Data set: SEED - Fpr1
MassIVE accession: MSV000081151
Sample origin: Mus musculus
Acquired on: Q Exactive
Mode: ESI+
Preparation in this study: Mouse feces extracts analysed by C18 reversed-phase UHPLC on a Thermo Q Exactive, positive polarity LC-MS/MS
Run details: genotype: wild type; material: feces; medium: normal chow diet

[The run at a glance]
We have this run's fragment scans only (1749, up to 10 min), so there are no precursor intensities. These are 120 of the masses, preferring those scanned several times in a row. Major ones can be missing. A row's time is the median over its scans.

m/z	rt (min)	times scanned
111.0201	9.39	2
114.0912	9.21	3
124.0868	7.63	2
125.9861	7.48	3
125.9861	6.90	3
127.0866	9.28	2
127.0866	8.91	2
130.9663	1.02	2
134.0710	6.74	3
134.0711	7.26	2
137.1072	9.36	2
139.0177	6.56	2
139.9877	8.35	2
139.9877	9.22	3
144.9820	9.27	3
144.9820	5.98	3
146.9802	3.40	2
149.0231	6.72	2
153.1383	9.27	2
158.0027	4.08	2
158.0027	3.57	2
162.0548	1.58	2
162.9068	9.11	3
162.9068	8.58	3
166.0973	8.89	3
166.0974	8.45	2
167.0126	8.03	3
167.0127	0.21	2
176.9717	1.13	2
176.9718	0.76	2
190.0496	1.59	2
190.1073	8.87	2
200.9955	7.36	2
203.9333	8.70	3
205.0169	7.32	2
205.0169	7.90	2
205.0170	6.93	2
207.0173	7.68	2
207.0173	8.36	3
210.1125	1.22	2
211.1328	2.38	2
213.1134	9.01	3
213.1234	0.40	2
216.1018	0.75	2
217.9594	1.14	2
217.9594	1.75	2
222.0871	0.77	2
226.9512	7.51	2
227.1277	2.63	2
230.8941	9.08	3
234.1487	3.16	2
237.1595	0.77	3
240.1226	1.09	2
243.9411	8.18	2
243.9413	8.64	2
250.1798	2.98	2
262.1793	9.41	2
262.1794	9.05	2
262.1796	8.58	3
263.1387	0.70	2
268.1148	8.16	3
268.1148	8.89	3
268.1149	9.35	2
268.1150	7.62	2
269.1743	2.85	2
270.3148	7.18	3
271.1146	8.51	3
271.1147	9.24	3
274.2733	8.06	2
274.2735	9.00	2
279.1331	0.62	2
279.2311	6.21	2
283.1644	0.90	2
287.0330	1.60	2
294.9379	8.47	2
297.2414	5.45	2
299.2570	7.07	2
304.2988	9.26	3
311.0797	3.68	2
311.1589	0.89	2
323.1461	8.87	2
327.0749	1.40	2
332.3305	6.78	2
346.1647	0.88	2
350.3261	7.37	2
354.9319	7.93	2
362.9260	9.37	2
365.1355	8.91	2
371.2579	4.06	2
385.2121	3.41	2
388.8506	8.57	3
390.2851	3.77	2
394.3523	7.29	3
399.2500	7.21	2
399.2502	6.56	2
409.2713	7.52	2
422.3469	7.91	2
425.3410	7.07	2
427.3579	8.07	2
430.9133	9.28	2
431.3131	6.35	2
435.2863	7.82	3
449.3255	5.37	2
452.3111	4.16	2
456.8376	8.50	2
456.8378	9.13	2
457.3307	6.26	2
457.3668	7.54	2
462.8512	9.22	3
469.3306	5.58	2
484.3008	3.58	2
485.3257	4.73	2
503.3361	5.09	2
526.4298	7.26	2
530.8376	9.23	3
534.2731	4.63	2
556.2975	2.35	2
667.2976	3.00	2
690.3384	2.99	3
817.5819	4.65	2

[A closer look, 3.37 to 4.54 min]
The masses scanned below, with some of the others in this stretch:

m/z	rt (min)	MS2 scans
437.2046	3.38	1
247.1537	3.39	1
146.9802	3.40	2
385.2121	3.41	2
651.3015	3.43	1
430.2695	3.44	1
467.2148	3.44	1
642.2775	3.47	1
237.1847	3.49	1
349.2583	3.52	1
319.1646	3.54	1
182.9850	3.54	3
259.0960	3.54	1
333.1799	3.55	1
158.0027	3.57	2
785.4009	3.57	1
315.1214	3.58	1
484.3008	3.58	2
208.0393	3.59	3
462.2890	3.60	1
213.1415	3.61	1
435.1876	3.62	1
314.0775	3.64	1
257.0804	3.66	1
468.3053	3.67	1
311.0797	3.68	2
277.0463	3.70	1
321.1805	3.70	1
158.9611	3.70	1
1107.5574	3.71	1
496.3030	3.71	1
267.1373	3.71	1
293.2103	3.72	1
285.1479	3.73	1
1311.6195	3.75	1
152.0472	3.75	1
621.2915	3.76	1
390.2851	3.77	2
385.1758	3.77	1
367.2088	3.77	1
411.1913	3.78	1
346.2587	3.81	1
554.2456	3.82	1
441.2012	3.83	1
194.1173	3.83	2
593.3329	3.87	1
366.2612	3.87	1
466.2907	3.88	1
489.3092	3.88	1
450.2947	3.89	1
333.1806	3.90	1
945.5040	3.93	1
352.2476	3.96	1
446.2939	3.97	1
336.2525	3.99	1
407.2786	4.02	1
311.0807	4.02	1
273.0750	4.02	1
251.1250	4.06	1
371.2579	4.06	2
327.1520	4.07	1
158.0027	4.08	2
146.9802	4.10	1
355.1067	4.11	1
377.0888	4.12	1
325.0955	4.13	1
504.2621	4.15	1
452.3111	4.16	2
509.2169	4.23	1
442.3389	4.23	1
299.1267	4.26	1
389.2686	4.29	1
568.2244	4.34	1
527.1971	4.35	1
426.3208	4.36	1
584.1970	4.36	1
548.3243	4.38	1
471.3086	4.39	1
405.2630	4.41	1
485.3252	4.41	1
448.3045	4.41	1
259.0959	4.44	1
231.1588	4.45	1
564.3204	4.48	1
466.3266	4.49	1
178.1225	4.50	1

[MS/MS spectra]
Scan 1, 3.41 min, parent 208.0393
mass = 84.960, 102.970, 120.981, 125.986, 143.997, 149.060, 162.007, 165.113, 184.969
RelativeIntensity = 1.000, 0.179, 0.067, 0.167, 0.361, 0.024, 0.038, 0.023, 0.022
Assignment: Reads as calcium adduct ion (CaC7H10N3O2+).

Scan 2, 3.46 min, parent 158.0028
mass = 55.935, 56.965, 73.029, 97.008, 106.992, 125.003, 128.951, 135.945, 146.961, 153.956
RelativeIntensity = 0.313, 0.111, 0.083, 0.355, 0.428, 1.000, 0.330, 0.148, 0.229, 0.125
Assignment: No confident formula. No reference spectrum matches.

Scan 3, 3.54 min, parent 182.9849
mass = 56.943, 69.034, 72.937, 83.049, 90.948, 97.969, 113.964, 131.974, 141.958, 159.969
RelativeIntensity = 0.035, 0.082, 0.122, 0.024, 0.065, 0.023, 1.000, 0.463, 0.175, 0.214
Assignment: Likely inorganic or metal-containing ion.

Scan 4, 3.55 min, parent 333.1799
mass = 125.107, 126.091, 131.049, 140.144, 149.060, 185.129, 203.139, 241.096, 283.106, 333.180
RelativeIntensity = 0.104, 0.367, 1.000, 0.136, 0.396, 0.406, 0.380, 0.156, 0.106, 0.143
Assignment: Ion C18H25N2O4+, likely [M+H]+ of C18H24N2O4; structure open. A better scan would help confirm this.
Fragment ions: 125.107 C7H13N2+; 126.091 C7H12NO+; 131.049 C9H7O+; 140.144 C9H18N+ (loss of C9H7NO4); 149.060 C9H9O2+ (loss of C9H16N2O2); 185.129 C9H17N2O2+ (loss of C9H8O2); 203.139 C9H19N2O3+ (loss of C9H6O); 333.180 C18H25N2O4+ precursor

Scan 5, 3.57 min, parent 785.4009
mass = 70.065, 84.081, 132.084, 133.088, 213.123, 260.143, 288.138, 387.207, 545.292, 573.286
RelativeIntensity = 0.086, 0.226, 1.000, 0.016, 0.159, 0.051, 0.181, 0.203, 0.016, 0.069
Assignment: Ion C38H57N8O8S+, likely [M+H]+ of C38H56N8O8S; structure open.
Fragment ions: 70.065 C4H8N+; 84.081 C5H10N+; 132.084 C6H14NS+
Structure candidates for C38H56N8O8S [M+H]+, most likely first: CSCCC(C(=O)NC(CCC(N)=O)C(=O)NC(C(=O)NC(Cc1c[nH]c2ccccc12)C(=O)N1CCCC1C(=O)N1CCCC1C(=O)O)C(C)C)N(C)C (in silico) (10%); other (90%)

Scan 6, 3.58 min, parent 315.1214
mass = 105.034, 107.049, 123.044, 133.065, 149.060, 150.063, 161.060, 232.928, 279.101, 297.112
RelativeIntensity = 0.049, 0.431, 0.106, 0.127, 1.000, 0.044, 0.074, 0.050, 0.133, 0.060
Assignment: Ion C18H19O5+, likely [M+H]+ of C18H18O5; structure open.
Fragment ions: 105.034 C7H5O+; 107.049 C7H7O+; 123.044 C7H7O2+ (loss of C11H12O3); 133.065 C9H9O+ (loss of C9H10O4); 149.060 C9H9O2+ (loss of C9H10O3); 161.060 C10H9O2+ (loss of C8H10O3); 279.101 C18H15O3+ (loss of 2 H2O); 297.112 C18H17O4+ (loss of H2O)
Structure candidates for C18H18O5 [M+H]+, most likely first: 4-Hydroxyenterolactone, O=C1OCC(Cc2cccc(O)c2)C1Cc1ccc(O)c(O)c1 (23%); 4'-Hydroxyenterolactone, O=C1OCC(Cc2ccc(O)c(O)c2)C1Cc1cccc(O)c1 (20%); 5-Hydroxyenterolactone, O=C1OCC(Cc2cccc(O)c2)C1Cc1cc(O)cc(O)c1 (6%); 2'-Hydroxyenterolactone, O=C1OCC(Cc2cccc(O)c2O)C1Cc1cccc(O)c1 (5%); other (46%)

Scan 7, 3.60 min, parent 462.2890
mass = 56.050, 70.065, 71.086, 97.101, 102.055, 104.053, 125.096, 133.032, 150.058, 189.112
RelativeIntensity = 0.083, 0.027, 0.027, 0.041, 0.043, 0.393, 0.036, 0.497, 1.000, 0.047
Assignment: Best ion formula, uncertain: C23H44NO6S+.
Fragment ions: 56.050 C3H6N+; 97.101 C7H13+; 102.055 C4H8NO2+; 104.053 C4H10NS+; 133.032 C5H9O2S+; 150.058 C5H12NO2S+; 189.112 C9H17O4+

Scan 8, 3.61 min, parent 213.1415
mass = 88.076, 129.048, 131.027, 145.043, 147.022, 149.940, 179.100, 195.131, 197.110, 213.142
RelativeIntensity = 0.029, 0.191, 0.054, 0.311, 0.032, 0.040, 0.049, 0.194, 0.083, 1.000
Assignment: Neutral losses: H2O to 195.131. No confident formula. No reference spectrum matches.

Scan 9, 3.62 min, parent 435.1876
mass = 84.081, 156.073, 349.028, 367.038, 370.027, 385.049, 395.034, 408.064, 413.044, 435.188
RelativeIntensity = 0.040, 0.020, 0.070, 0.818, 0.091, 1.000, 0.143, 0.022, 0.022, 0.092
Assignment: Best ion formula, uncertain: C23H28N2NaO5+. This ion alone may not settle the call. Much of the strong signal is not assigned to this ion.

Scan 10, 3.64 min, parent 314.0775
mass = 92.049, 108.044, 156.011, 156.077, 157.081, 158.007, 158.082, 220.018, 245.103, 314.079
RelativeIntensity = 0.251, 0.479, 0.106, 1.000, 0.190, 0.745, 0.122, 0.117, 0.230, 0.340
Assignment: Fragments with one fitting formula: 158.082 C7H12NO3+, 156.077 C6H10N3O2+, 108.044 C6H6NO+, 92.049 C6H6N+. No confident formula. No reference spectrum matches.

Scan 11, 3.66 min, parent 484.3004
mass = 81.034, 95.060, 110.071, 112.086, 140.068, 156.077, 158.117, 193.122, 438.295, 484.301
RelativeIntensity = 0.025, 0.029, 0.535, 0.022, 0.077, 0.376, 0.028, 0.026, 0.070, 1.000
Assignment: Ion C24H42N3O7+, likely [M+H]+ of C24H41N3O7; structure open.
Fragment ions: 81.034 C5H5O+; 95.060 C5H7N2+; 110.071 C5H8N3+; 112.086 C5H10N3+; 156.077 C6H10N3O2+; 158.117 C8H16NO2+; 193.122 C12H17O2+; 438.295 C23H40N3O5+ (loss of CH2O2); 484.301 C24H42N3O7+ precursor
Structure candidates for C24H41N3O7 [M+H]+, most likely first: CC(CCCCCCCCCC(=O)NC(Cc1cnc[nH]1)C(=O)O)OC1OC(C)C(O)CC1O (in silico) (11%); other (89%)

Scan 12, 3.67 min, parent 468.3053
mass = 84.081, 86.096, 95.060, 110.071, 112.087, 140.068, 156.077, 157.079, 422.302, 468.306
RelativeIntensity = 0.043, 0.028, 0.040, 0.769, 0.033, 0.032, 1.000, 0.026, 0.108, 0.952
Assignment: Ion C24H42N3O6+, likely [M+H]+ of C24H41N3O6; structure open.
Fragment ions: 84.081 C5H10N+; 95.060 C5H7N2+; 110.071 C5H8N3+; 156.077 C6H10N3O2+; 422.302 C23H40N3O4+ (loss of CH2O2); 468.306 C24H42N3O6+ precursor

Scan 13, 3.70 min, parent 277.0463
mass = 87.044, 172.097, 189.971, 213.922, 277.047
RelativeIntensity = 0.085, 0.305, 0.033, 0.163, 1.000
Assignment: Best ion formula, uncertain: C15H10NaO4+. This ion alone may not settle the call.

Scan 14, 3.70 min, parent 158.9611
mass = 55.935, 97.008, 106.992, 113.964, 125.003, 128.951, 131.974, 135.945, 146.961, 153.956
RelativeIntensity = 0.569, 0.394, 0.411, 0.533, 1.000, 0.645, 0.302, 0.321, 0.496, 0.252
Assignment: Likely inorganic or metal-containing ion.

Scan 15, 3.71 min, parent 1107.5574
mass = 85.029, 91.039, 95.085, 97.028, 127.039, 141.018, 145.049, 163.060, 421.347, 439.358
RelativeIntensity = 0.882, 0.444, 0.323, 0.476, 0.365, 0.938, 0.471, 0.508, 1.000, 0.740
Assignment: [M+H]+ of C53H86O24; a weak lead is CC1(C)CC2C3=CCC4C5(C)CCC(OC6OC(C(=O)O)C(O)C(O)C6OC6OC(CO)C(O)C(O)C6OC6OC(CO)C(O)C(O)C6O)C(C)(CO)C5CCC4(C)C3(C)CCC2(C)C(OC2OCC(O)C(O)C2O)C1O or something close to it. Likely class: Prenol lipids.
Fragment ions: 85.029 C4H5O2+; 91.039 C3H7O3+; 95.085 C7H11+; 97.028 C5H5O2+; 127.039 C6H7O3+; 141.018 C6H5O4+; 145.049 C6H9O4+; 163.060 C6H11O5+; 421.347 C30H45O+; 439.358 C30H47O2+

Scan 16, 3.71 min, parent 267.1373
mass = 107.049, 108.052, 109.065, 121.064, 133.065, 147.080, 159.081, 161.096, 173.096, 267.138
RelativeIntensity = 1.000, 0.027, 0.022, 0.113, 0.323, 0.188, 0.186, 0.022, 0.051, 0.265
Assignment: The ion is C18H19O2+.
Fragment ions: 107.049 C7H7O+ (loss of C11H12O); 121.064 C8H9O+ (loss of C10H10O); 133.065 C9H9O+ (loss of C9H10O); 147.080 C10H11O+ (loss of C8H8O); 159.081 C11H11O+ (loss of C7H8O); 173.096 C12H13O+ (loss of C6H6O); 267.138 C18H19O2+ precursor

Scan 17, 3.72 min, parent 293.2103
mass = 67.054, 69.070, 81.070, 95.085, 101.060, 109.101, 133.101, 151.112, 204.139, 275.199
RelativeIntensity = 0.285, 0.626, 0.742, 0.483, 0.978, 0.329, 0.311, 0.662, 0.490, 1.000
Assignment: Fragments with one fitting formula: 151.112 C10H15O+, 133.101 C10H13+, 109.101 C8H13+, 101.060 C5H9O2+, 95.085 C7H11+, 81.070 C6H9+, 69.070 C5H9+, 67.054 C5H7+. No confident formula. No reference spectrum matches.

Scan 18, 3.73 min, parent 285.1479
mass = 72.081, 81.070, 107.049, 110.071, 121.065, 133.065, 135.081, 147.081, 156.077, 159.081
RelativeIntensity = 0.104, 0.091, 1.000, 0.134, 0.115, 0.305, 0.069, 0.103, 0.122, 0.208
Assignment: Tentatively Enterodiol, OCC(Cc1cccc(O)c1)C(CO)Cc1cccc(O)c1 (C18H22O4, [M+H-H2O]+).
Fragment ions: 81.070 C6H9+; 107.049 C7H7O+ (loss of C11H14O2); 121.065 C8H9O+ (loss of C10H12O2); 133.065 C9H9O+ (loss of C9H12O2); 135.081 C9H11O+ (loss of C9H10O2); 147.081 C10H11O+ (loss of C8H10O2); 159.081 C11H11O+ (loss of C7H10O2)
Structure candidates, most likely first: Enterodiol, OCC(Cc1cccc(O)c1)C(CO)Cc1cccc(O)c1 as [M+H-H2O]+ (62%); Oc1cccc(CC2COCC2Cc2cccc(O)c2)c1 as [M+H]+ (21%); other (17%)

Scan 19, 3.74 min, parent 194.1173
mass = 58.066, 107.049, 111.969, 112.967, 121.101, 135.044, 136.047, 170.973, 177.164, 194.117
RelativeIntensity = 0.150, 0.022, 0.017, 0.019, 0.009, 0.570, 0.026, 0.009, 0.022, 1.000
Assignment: Tentatively (4-carboxyphenyl)methyl-trimethylazanium, C[N+](C)(C)Cc1ccc(C(=O)O)cc1 (C11H16NO2, [M]+).
Fragment ions: 58.066 C3H8N+ (loss of C8H8O2); 135.044 C8H7O2+ (loss of C3H9N); 194.117 C11H16NO2+ precursor
Structure candidates for C11H16NO2 [M]+, most likely first: (4-carboxyphenyl)methyl-trimethylazanium, C[N+](C)(C)Cc1ccc(C(=O)O)cc1 (58%); (3-carboxyphenyl)methyl-trimethylazanium, C[N+](C)(C)Cc1cccc(C(=O)O)c1 (6%); other (36%)

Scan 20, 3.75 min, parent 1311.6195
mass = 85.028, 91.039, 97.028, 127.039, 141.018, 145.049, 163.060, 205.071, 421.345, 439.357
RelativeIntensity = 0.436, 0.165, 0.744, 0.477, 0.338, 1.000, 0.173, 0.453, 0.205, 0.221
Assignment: The ion is C61H99O30+.
Fragment ions: 85.028 C4H5O2+; 91.039 C3H7O3+; 97.028 C5H5O2+; 127.039 C6H7O3+; 141.018 C6H5O4+; 145.049 C6H9O4+; 163.060 C6H11O5+; 205.071 C8H13O6+; 421.345 C30H45O+; 439.357 C30H47O2+

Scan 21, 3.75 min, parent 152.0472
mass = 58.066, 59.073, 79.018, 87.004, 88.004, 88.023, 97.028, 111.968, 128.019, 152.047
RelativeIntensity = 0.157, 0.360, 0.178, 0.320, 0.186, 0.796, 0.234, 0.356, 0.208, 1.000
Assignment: Best ion formula, uncertain: C6H11KNO+. This ion alone may not settle the call. Much of the strong signal is not assigned to this ion.

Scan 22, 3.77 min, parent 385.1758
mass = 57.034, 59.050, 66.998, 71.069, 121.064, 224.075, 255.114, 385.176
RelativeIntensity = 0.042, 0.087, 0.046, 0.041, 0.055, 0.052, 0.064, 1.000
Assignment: Best ion formula, uncertain: C21H25N2O5+.

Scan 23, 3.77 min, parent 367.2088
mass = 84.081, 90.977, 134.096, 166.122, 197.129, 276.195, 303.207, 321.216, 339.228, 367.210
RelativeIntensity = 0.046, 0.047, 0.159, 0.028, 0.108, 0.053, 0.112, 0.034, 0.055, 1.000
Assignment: Fragments with one fitting formula: 166.122 C10H16NO+, 134.096 C9H12N+, 84.081 C5H10N+. No confident formula. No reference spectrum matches.

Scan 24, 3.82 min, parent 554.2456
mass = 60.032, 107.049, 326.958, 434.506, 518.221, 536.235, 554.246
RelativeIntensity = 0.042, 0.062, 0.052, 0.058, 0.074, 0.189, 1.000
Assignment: Level 4: C31H29F2N7O | [M+H]+.
Fragment ions: 107.049 C7H7O+; 518.221 C31H27FN6O+•; 536.235 C31H28F2N7+ (loss of H2O); 554.246 C31H30F2N7O+ precursor

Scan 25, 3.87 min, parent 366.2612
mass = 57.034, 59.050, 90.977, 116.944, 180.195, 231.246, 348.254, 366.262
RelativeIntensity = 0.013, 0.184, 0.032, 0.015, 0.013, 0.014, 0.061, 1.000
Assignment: Ion C19H37NNaO4+, likely [M+Na]+ of C19H37NO4; structure open. This ion alone may not settle the call.
Fragment ions: 57.034 C3H5O+; 59.050 C3H7O+; 366.262 C19H37NNaO4+ precursor

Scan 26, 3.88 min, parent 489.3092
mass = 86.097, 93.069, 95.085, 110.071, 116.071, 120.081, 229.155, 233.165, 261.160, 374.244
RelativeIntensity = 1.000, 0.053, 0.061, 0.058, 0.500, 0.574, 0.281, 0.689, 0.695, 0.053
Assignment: Ion C26H41N4O5+, likely [M+H]+ of C26H40N4O5; structure open.
Fragment ions: 86.097 C5H12N+; 93.069 C7H9+; 95.085 C7H11+; 110.071 C5H8N3+; 116.071 C5H10NO2+; 120.081 C8H10N+; 229.155 C11H21N2O3+; 233.165 C14H21N2O+; 261.160 C15H21N2O2+; 374.244 C21H32N3O3+ (loss of C5H9NO2)
Structure candidates for C26H40N4O5 [M+H]+, most likely first: CCC(C)C(N)C(=O)NC(Cc1ccccc1)C(=O)NC(C(=O)N1CCCC1C(=O)O)C(C)CC (in silico) (9%); CCC(C)C(N)C(=O)NC(Cc1ccccc1)C(=O)NC(CC(C)C)C(=O)N1CCCC1C(=O)O (in silico) (3%); CCC(C)C(NC(=O)C(Cc1ccccc1)NC(=O)C(N)CC(C)C)C(=O)N1CCCC1C(=O)O (in silico) (3%); other (85%)

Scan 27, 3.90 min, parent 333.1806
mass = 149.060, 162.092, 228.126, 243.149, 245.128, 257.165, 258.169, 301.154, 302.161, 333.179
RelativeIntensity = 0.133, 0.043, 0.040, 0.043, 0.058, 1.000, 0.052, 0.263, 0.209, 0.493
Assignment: Best ion formula, uncertain: C18H25N2O4+.
Fragment ions: 149.060 C9H9O2+ (loss of C9H16N2O2); 162.092 C10H12NO+ (loss of C8H13NO3); 243.149 C15H19N2O+ (loss of C3H6O3); 245.128 C14H17N2O2+ (loss of C4H8O2); 257.165 C16H21N2O+ (loss of C2H4O3); 301.154 C17H21N2O3+ (loss of CH4O); 333.179 C18H25N2O4+ precursor

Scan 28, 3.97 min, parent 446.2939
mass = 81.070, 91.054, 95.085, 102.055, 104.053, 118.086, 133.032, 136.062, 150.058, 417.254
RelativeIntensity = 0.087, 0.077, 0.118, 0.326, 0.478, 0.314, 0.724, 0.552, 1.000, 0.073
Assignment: Ion C23H44NO5S+, likely [M+H]+ of C23H43NO5S; structure open.
Fragment ions: 81.070 C6H9+; 91.054 C7H7+; 95.085 C7H11+; 102.055 C4H8NO2+; 104.053 C4H10NS+; 118.086 C5H12NO2+; 133.032 C5H9O2S+; 150.058 C5H12NO2S+

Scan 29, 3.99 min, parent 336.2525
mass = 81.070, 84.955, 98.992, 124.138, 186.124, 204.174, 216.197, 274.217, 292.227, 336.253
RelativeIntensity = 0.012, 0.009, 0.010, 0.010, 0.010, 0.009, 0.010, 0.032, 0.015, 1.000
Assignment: The ion is C20H34NO3+.
Fragment ions: 81.070 C6H9+; 204.174 C14H22N+ (loss of C6H12O3); 274.217 C18H28NO+ (loss of C2H6O2); 292.227 C18H30NO2+ (loss of C2H4O); 336.253 C20H34NO3+ precursor
Structure candidates for C20H33NO3 [M+H]+, most likely first: COCOC1CCC2C(CCC3C2CCC2(C)NC(=O)CCC32)C1 (8%); COCOC1CCC2C(CCC3C2CCC2(C)C(=NO)CCC32)C1 (3%); other (89%)

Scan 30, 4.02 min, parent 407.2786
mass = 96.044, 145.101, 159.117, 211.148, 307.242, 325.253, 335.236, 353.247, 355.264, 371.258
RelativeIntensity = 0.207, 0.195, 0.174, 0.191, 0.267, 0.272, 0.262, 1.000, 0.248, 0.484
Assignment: Ion C24H39O5+, likely [M+H]+ of C24H38O5; structure open.
Fragment ions: 145.101 C11H13+; 159.117 C12H15+; 211.148 C16H19+; 307.242 C23H31+; 325.253 C23H33O+; 335.236 C24H31O+; 353.247 C24H33O2+ (loss of 3 H2O); 371.258 C24H35O3+ (loss of 2 H2O)
Structure candidates for C24H38O5 [M+H]+, most likely first: 3-alpha-7-beta-12-keto, CC(CCC(=O)O)C1CCC2C3C(O)CC4CC(O)CCC4(C)C3CC(=O)C12C (13%); CC(CCC(=O)O)C1CCC2C3CCC4CC(O)CCC4(C)C3C(O)C(=O)C12C (11%); 3alpha,9alpha-Dihydroxy-11-oxo-5beta-cholan-24-oic Acid, CC(CCC(=O)O)C1CCC2C3CCC4CC(O)CCC4(C)C3(O)C(=O)CC12C (5%); CC(CCC(=O)O)C1CC(=O)C2C3CCC4CC(O)CCC4(C)C3CC(O)C12C (3%); other (68%)

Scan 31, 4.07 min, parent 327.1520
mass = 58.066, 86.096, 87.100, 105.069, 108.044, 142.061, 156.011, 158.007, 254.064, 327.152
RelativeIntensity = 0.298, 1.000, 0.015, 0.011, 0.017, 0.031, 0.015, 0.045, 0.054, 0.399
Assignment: [M+H]+ of C19H22N2OS, probably Acepromazine, CC(=O)c1ccc2c(c1)N(CCCN(C)C)c1ccccc1S2.
Fragment ions: 58.066 C3H8N+ dimethyliminium; 86.096 C5H12N+ (*CCCN(C)C); 254.064 C15H12NOS+ (*CN1c2ccccc2Sc2ccc(C(C)=O)cc21); 327.152 C19H23N2OS+ precursor
Structure candidates for C19H22N2OS [M+H]+, most likely first: Acepromazine, CC(=O)c1ccc2c(c1)N(CCCN(C)C)c1ccccc1S2 (81%); 1-[10-[3-(dimethylamino)propyl]phenothiazin-3-yl]ethanone, CC(=O)c1ccc2c(c1)Sc1ccccc1N2CCCN(C)C (13%); other (6%)

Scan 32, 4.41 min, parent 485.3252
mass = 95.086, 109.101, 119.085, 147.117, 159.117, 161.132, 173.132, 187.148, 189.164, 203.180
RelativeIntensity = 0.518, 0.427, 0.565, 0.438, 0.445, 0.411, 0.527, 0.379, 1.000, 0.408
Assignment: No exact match. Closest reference: Asiatic Acid, CC1CCC2(C(=O)O)CCC3(C)C(=CCC4C5(C)CC(O)C(O)C(C)(CO)C5CCC43C)C2C1C ([M+H-H2O]+ 471.3469), shifted by +13.9793 (+O -H2). That gives C30H45O5+. Suggests CH2 oxidized to a carbonyl. Treat the relationship as a lead only.
Fragment ions: 95.086 C7H11+; 109.101 C8H13+; 119.085 C9H11+; 147.117 C11H15+; 159.117 C12H15+; 161.132 C12H17+; 173.132 C13H17+; 187.148 C14H19+; 189.164 C14H21+; 203.180 C15H23+

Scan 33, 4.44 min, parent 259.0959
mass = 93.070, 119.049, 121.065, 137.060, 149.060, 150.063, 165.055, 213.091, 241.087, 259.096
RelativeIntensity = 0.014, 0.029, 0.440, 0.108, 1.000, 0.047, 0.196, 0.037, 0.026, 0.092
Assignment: The ion is C15H15O4+. Likely class: Stilbenes.
Fragment ions: 121.065 C8H9O+ (loss of C7H6O3); 137.060 C8H9O2+ (loss of C7H6O2); 149.060 C9H9O2+ (loss of C6H6O2); 165.055 C9H9O3+ (loss of C6H6O); 259.096 C15H15O4+ precursor

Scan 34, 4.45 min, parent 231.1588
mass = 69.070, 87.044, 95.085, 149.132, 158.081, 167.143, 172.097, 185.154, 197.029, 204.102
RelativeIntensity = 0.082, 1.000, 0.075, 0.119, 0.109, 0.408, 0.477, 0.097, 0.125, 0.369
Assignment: Ion C12H23O4+, likely [M+H]+ of C12H22O4; structure open.
Fragment ions: 69.070 C5H9+ (loss of C7H14O4); 87.044 C4H7O2+ (loss of C8H16O2); 95.085 C7H11+ (loss of C5H12O4); 149.132 C11H17+; 167.143 C11H19O+ (loss of CH2O2 + H2O); 185.154 C11H21O2+ (loss of CH2O2)

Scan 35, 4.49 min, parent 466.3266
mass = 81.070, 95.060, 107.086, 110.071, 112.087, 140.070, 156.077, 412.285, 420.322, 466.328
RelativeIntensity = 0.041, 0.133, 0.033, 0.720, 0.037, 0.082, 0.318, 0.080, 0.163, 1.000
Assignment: The ion is C25H44N3O5+.
Fragment ions: 81.070 C6H9+; 95.060 C5H7N2+; 107.086 C8H11+; 110.071 C5H8N3+; 112.087 C5H10N3+; 140.070 C7H10NO2+; 156.077 C6H10N3O2+; 420.322 C24H42N3O3+ (loss of CH2O2); 466.328 C25H44N3O5+ precursor

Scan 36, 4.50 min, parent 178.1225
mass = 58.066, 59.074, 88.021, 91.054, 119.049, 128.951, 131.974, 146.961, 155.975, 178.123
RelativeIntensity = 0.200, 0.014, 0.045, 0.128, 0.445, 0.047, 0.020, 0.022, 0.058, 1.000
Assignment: The ion is C11H16NO+.
Fragment ions: 58.066 C3H8N+ (loss of C8H8O); 91.054 C7H7+ (loss of C4H9NO); 119.049 C8H7O+ (loss of C3H9N); 178.123 C11H16NO+ precursor
Structure candidates for C11H16NO [M]+, most likely first: (3-formylphenyl)methyl-trimethylazanium, C[N+](C)(C)Cc1cccc(C=O)c1 (34%); (2-formylphenyl)methyl-trimethylazanium, C[N+](C)(C)Cc1ccccc1C=O (27%); trimethyl(phenacyl)azanium, C[N+](C)(C)CC(=O)c1ccccc1 (16%); (4-formylphenyl)methyl-trimethylazanium, C[N+](C)(C)Cc1ccc(C=O)cc1 (4%); other (19%)

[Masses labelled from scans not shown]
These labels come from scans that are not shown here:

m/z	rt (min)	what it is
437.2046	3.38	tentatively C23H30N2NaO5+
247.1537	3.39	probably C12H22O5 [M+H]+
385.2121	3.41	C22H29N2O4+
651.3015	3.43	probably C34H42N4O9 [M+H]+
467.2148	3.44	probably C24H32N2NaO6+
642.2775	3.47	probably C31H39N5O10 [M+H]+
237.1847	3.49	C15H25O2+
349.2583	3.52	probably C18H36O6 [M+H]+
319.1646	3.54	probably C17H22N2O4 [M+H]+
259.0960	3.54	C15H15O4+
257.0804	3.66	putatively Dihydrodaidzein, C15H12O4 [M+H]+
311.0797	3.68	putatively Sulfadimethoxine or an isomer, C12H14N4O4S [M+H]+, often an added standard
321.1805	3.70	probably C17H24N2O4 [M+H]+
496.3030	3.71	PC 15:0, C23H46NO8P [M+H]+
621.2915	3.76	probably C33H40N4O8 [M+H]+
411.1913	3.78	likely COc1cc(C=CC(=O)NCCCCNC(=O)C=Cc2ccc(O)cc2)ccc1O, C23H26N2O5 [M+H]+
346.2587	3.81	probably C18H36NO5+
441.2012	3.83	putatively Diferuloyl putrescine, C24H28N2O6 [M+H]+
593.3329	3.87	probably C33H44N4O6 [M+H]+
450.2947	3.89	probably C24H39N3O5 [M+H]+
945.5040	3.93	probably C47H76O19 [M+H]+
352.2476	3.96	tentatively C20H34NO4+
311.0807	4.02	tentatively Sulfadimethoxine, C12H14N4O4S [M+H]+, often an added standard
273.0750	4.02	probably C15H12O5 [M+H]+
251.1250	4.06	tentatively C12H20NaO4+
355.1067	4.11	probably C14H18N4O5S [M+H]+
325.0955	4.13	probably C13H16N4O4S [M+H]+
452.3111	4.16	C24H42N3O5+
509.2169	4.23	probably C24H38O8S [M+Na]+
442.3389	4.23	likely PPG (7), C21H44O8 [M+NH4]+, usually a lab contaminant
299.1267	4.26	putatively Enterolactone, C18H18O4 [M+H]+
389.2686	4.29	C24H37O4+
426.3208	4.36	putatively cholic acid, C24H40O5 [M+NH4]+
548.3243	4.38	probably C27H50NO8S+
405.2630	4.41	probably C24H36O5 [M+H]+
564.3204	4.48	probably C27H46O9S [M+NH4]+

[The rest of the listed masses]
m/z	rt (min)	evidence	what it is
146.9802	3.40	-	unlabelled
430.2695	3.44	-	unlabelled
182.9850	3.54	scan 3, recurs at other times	probably an inorganic or metal-containing ion (perhaps background, or a peak's tail)
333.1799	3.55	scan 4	probably C18H24N2O4 [M+H]+
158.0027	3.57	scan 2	unlabelled
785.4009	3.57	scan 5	probably C38H56N8O8S [M+H]+
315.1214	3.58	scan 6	probably C18H18O5 [M+H]+
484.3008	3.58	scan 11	probably C24H41N3O7 [M+H]+
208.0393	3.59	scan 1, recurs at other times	probably a calcium adduct ion (perhaps background, or a peak's tail)
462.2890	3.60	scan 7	tentatively C23H44NO6S+
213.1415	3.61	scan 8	unlabelled
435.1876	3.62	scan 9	tentatively C23H28N2NaO5+ (the spectrum may be mixed)
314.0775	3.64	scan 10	unlabelled
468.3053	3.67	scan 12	probably C24H41N3O6 [M+H]+
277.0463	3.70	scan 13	tentatively C15H10NaO4+
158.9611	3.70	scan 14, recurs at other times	probably an inorganic or metal-containing ion (perhaps background, or a peak's tail)
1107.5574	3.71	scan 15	tentatively CC1(C)CC2C3=CCC4C5(C)CCC(OC6OC(C(=O)O)C(O)C(O)C6OC6OC(CO)C(O)C(O)C6OC6OC(CO)C(O)C(O)C6O)C(C)(CO)C5CCC4(C)C3(C)CCC2(C)C(OC2OCC(O)C(O)C2O)C1O or an isomer, C53H86O24 [M+H]+
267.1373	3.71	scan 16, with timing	probably [M+H-2H2O]+ of the molecule that gives 285.1479 (tentatively Enterodiol)
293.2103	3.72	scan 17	unlabelled
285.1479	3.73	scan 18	tentatively Enterodiol, C18H22O4 [M+H-H2O]+
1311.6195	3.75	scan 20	C61H99O30+
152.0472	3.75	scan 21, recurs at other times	tentatively C6H11KNO+ (the spectrum may be mixed) (perhaps background, or a peak's tail)
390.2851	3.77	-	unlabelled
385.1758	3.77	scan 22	tentatively C21H25N2O5+
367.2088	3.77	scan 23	unlabelled
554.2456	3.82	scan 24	probably C31H29F2N7O [M+H]+
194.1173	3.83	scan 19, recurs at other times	tentatively (4-carboxyphenyl)methyl-trimethylazanium, C11H16NO2 [M]+, usually a lab contaminant (perhaps background, or a peak's tail)
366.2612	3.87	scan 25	probably C19H37NO4 [M+Na]+
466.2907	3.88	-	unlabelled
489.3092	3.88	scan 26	probably C26H40N4O5 [M+H]+
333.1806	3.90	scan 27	tentatively C18H25N2O4+
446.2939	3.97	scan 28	probably C23H43NO5S [M+H]+
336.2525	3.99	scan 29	C20H34NO3+
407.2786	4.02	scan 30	probably C24H38O5 [M+H]+
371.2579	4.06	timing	probably [M+H-2H2O]+ of the molecule that gives 407.2786 (C24H38O5)
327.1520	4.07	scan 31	likely Acepromazine, C19H22N2OS [M+H]+
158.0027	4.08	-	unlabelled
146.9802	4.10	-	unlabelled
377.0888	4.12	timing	probably [M+Na]+ of the molecule that gives 355.1067 (C14H18N4O5S)
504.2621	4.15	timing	probably [M+NH4]+ of the molecule that gives 509.2169 (C24H38O8S)
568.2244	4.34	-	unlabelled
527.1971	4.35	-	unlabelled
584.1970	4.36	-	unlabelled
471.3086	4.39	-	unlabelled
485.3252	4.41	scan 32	C30H45O5+
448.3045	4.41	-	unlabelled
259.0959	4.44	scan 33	C15H15O4+
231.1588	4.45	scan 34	probably C12H22O4 [M+H]+
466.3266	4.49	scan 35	C25H44N3O5+
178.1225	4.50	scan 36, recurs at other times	C11H16NO+ (perhaps background, or a peak's tail)

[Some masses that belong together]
- At 3.73 min, 2 masses probably come from one molecule, tentatively Enterodiol (C18H22O4): 285.1479 [M+H-H2O]+ and 267.1373 [M+H-2H2O]+.
- At 4.02 min, 2 masses probably come from one molecule, C24H38O5: 407.2786 [M+H]+ and 371.2579 [M+H-2H2O]+.
- At 4.11 min, 2 masses probably come from one molecule, C14H18N4O5S: 355.1067 [M+H]+ and 377.0888 [M+Na]+.
- At 4.23 min, 2 masses probably come from one molecule, C24H38O8S: 509.2169 [M+Na]+ and 504.2621 [M+NH4]+.